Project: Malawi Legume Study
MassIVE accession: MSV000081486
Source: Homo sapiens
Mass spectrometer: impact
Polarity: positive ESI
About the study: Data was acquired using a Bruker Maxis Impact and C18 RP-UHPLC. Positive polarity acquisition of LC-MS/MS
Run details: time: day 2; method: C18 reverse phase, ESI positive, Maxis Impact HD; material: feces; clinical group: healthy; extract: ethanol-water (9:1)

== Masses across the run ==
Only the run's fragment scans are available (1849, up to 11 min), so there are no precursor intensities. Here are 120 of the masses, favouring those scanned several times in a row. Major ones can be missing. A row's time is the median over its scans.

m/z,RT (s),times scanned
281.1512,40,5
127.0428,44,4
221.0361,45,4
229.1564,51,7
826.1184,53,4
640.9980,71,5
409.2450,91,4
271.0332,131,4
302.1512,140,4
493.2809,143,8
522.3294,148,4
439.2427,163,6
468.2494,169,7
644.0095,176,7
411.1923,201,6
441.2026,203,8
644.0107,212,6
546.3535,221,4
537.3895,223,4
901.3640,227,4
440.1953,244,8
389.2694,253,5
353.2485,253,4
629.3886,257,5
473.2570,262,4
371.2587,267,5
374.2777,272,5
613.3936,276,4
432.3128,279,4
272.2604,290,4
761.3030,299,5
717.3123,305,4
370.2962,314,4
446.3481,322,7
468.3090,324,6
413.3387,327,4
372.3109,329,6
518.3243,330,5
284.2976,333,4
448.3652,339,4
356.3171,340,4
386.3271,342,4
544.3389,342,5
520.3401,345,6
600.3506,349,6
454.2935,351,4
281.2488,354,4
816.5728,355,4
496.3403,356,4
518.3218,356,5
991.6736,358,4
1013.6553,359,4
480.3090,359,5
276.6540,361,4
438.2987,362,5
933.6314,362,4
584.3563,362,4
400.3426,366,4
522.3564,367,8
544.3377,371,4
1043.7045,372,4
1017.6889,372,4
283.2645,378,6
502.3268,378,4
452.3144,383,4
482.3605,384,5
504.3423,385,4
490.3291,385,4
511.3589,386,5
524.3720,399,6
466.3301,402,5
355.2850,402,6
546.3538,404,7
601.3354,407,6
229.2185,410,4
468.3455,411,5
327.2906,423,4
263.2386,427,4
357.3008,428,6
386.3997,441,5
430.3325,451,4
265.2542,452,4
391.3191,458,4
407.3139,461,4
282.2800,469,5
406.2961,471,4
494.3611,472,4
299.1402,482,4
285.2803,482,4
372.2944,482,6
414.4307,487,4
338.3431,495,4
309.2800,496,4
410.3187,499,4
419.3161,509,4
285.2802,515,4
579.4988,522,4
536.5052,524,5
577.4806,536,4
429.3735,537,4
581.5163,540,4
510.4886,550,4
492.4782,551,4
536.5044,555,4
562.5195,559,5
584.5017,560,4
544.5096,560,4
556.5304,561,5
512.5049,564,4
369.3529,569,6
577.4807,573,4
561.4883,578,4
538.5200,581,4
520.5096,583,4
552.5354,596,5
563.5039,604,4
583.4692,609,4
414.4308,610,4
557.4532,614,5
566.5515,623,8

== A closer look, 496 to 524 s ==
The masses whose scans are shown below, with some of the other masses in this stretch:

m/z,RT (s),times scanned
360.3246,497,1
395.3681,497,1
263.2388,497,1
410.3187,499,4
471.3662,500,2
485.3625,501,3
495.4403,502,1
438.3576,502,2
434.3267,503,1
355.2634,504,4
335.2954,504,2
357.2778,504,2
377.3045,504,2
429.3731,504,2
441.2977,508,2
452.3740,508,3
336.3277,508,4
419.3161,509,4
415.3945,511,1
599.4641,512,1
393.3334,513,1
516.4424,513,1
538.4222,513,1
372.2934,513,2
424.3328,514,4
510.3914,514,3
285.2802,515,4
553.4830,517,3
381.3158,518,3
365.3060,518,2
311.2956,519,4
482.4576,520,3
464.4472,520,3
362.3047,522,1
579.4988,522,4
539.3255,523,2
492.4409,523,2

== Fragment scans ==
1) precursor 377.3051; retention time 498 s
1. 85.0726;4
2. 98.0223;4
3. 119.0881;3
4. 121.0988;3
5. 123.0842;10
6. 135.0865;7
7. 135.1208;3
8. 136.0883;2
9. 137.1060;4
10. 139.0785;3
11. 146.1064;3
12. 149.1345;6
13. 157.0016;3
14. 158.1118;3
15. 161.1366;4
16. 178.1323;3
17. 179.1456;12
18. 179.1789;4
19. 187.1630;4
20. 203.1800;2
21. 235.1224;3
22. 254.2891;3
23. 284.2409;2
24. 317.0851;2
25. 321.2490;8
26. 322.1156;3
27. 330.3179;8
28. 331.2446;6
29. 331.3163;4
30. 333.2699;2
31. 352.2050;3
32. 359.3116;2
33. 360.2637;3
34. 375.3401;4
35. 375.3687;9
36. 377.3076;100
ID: Tentative composition C24H41O3+. A better scan would help confirm this.

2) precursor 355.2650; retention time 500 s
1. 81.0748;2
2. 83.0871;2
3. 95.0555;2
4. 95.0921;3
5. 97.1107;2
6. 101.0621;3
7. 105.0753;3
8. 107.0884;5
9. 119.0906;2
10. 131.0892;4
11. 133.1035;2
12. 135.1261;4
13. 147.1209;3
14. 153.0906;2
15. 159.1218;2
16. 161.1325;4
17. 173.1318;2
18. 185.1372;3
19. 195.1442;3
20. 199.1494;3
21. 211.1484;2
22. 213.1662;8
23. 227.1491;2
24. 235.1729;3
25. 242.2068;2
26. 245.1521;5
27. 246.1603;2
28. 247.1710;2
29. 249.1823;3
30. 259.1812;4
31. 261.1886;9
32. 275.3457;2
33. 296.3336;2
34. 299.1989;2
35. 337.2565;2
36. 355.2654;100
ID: Tentative composition C24H35O2+.

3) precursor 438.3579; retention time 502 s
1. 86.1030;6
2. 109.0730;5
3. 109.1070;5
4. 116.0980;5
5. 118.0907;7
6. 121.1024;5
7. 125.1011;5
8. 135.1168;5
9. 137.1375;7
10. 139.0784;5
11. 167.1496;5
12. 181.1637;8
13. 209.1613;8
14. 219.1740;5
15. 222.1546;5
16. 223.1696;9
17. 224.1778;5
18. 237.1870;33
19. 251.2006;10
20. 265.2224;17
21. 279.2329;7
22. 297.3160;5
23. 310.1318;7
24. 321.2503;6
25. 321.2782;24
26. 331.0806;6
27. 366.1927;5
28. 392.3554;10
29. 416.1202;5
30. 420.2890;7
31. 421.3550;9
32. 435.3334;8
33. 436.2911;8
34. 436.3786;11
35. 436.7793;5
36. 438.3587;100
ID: Tentative composition C26H48NO4+.

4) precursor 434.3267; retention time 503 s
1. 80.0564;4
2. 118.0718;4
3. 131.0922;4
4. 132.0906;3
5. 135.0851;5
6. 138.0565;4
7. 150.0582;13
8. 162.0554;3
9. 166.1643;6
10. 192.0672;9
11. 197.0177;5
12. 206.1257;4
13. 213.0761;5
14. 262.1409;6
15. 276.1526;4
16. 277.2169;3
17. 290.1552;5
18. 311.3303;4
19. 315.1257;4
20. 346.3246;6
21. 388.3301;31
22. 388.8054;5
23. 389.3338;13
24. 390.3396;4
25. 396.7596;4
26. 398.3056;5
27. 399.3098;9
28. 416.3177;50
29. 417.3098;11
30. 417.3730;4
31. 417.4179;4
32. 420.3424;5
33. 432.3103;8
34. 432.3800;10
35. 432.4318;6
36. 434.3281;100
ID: Tentative composition C26H44NO4+.

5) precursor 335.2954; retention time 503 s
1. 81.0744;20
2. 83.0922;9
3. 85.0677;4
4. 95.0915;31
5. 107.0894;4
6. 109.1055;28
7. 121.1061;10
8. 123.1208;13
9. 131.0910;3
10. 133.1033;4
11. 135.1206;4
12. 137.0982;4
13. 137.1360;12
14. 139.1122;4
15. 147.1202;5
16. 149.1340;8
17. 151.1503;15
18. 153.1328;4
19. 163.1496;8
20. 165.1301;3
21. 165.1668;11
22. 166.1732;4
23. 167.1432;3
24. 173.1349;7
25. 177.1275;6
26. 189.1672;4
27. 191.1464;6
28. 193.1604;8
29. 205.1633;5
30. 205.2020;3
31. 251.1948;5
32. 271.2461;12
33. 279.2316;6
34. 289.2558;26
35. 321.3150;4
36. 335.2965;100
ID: Tentative composition C22H39O2+.

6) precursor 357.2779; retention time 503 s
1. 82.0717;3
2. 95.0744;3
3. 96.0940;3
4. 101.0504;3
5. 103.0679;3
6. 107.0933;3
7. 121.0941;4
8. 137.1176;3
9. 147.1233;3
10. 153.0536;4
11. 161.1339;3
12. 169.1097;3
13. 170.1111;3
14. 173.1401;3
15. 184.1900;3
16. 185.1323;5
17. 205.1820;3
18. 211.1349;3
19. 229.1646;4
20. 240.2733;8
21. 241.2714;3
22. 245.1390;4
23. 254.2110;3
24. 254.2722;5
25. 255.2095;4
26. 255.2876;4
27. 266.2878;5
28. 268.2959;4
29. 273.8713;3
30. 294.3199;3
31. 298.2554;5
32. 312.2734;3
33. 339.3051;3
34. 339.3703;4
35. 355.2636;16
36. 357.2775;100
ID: Tentative composition C24H37O2+. A better scan would help confirm this.

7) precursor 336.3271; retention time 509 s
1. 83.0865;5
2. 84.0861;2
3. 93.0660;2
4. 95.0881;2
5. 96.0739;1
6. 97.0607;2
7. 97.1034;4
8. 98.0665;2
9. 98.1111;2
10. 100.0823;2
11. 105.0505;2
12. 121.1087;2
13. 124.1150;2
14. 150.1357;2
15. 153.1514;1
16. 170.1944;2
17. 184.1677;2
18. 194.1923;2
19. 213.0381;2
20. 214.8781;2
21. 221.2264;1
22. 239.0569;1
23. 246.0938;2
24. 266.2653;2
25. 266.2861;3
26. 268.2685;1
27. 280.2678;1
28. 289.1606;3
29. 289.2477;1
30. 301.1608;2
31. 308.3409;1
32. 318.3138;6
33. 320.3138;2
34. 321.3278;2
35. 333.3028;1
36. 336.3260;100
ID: Losses from the precursor: C4H8 to 280.2678. No confident formula. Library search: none.

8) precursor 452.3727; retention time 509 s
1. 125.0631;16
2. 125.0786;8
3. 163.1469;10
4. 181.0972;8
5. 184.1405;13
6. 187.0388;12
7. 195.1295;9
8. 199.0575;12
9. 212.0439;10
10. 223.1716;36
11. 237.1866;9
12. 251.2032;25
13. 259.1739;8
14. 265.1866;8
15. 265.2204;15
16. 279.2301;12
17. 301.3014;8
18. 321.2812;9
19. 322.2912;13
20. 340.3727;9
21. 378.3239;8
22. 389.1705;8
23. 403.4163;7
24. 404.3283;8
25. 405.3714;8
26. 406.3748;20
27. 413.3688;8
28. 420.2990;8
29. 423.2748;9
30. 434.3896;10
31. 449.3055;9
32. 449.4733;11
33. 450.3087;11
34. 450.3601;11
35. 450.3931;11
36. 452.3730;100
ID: Tentative composition C25H51NNaO4+. Another ion of the same compound would help confirm this.

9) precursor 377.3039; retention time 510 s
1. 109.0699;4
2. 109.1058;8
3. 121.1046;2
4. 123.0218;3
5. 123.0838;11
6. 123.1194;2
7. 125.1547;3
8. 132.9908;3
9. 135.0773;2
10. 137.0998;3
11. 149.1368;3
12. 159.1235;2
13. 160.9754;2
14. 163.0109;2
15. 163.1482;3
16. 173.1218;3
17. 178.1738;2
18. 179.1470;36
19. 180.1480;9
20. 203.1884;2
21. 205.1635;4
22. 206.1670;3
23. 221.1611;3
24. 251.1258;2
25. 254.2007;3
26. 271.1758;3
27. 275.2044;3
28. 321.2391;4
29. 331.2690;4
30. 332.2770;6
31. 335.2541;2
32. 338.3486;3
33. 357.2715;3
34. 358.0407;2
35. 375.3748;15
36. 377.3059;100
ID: Tentative composition C24H41O3+. A better scan would help confirm this.

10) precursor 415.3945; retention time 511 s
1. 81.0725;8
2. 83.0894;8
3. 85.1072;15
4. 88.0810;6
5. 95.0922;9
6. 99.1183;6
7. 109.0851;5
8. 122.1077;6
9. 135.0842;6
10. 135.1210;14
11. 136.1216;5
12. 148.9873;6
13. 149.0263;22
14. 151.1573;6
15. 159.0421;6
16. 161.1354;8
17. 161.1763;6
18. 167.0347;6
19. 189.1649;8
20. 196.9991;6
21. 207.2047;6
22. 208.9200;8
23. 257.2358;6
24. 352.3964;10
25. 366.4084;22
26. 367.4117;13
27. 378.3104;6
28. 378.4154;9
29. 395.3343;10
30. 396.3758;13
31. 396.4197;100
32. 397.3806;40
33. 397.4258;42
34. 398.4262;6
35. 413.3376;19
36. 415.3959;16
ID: No confident formula. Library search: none.

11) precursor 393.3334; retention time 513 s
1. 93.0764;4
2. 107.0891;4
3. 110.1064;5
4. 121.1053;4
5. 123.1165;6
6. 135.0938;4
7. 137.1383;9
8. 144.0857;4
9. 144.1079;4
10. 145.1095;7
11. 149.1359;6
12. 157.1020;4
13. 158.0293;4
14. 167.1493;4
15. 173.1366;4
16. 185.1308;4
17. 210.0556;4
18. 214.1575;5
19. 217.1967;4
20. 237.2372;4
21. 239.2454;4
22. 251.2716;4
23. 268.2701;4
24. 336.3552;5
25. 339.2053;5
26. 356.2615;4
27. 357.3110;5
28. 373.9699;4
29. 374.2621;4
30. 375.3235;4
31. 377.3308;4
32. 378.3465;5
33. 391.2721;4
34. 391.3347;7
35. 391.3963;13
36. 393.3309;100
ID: Losses from the precursor: H2O to 375.3235. No confident formula. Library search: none.

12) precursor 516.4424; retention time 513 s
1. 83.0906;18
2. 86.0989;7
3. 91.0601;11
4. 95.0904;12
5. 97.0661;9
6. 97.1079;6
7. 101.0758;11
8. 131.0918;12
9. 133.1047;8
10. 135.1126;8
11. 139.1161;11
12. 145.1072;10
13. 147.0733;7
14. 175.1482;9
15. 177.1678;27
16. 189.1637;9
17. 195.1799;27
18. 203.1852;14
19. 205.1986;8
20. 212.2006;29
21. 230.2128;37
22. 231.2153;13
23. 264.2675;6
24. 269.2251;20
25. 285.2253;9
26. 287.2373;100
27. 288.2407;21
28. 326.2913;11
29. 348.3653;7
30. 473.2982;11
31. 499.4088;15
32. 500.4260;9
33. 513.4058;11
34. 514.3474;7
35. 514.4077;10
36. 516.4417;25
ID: Tentative formulas, best first: C33H58NO3+ 0.13. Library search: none.

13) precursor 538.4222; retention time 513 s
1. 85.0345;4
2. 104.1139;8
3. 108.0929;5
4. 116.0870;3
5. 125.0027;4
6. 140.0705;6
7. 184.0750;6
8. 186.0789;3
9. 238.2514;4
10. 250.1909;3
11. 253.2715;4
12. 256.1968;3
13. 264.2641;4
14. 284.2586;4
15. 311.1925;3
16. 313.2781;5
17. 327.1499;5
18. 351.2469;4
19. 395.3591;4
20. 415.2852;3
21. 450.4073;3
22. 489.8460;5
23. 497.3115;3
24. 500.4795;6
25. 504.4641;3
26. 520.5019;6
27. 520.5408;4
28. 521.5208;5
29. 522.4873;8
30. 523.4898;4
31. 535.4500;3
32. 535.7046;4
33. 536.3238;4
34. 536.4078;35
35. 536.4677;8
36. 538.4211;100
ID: Tentative composition C30H61KNO4+. Another ion of the same compound would help confirm this.

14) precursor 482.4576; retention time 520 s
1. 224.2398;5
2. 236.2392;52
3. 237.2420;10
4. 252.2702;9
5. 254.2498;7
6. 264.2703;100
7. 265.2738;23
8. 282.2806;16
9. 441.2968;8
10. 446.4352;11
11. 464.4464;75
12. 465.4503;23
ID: Lipid: Cer 30:1;O2 (C30H59NO3, [M+H]+).
Annotated peaks:
  224.2398 C15H30N+
  236.2392 C16H30N+
  252.2702 C17H34N+
  254.2498 C16H32NO+
  264.2703 C18H34N+
  282.2806 C18H36NO+
  446.4352 C30H56NO+ loss of 2 H2O
  464.4464 C30H58NO2+ loss of H2O

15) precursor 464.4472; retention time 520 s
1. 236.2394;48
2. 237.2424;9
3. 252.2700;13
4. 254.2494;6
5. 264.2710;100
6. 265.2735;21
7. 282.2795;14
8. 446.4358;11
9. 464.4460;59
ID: Appears at about the same time as scan 14, and the two masses fit one molecule, C30H59NO3, as [M+H]+ there and [M+H-H2O]+ here. The ion is then C30H58NO2+.
Annotated peaks:
  236.2394 C16H30N+
  252.2700 C17H34N+
  254.2494 C16H32NO+
  264.2710 C18H34N+
  282.2795 C18H36NO+
  446.4358 C30H56NO+ loss of H2O
  464.4460 precursor

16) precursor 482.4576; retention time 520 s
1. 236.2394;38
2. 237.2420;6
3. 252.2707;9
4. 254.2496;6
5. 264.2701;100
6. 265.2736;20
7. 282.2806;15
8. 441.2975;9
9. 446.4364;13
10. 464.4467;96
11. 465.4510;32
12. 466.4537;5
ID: ceramide; Cer 30:1;O2; C30H59NO3; [M+H]+.
Annotated peaks:
  236.2394 C16H30N+
  252.2707 C17H34N+
  254.2496 C16H32NO+
  264.2701 C18H34N+
  282.2806 C18H36NO+
  446.4364 C30H56NO+ loss of 2 H2O
  464.4467 C30H58NO2+ loss of H2O

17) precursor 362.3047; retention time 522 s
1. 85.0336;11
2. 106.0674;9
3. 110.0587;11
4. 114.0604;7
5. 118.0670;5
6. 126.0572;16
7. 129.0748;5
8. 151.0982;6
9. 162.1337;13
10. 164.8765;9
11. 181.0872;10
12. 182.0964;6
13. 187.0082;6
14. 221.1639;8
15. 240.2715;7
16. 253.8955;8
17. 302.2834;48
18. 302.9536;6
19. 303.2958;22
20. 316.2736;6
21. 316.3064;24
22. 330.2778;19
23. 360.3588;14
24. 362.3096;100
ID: Tentative composition C23H40NO2+.

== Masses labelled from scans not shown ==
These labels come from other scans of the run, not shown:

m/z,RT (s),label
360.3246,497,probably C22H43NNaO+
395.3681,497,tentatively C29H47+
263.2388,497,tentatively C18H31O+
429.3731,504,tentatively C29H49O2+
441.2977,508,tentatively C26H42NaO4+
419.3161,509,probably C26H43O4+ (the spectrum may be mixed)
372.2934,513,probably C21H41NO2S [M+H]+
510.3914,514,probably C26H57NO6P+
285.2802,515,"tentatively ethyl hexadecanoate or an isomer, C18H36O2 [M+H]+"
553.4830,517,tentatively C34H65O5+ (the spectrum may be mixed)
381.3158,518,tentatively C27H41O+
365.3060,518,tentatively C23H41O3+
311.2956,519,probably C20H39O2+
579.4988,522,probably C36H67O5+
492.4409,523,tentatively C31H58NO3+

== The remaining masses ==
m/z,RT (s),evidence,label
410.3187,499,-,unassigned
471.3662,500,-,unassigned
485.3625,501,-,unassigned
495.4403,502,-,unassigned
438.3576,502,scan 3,tentatively C26H48NO4+
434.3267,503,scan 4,tentatively C26H44NO4+
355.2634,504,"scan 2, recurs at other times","tentatively C24H35O2+ (perhaps background, or a peak's tail)"
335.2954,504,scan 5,tentatively C22H39O2+
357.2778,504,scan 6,tentatively C24H37O2+
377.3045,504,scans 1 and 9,tentatively C24H41O3+
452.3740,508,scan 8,tentatively C25H51NNaO4+
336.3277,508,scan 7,unassigned
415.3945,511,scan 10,unassigned
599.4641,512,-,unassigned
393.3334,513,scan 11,unassigned
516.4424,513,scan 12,unassigned
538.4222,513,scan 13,tentatively C30H61KNO4+
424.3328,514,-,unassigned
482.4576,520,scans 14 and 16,"Cer 30:1;O2, C30H59NO3 [M+H]+"
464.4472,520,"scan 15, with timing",probably [M+H-H2O]+ of the molecule that gives 482.4576 (Cer 30:1;O2)
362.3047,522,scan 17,tentatively C23H40NO2+
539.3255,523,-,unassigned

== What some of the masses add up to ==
- At 520 s, 2 masses probably come from one molecule, Cer 30:1;O2 (C30H59NO3): 482.4576 [M+H]+ and 464.4472 [M+H-H2O]+.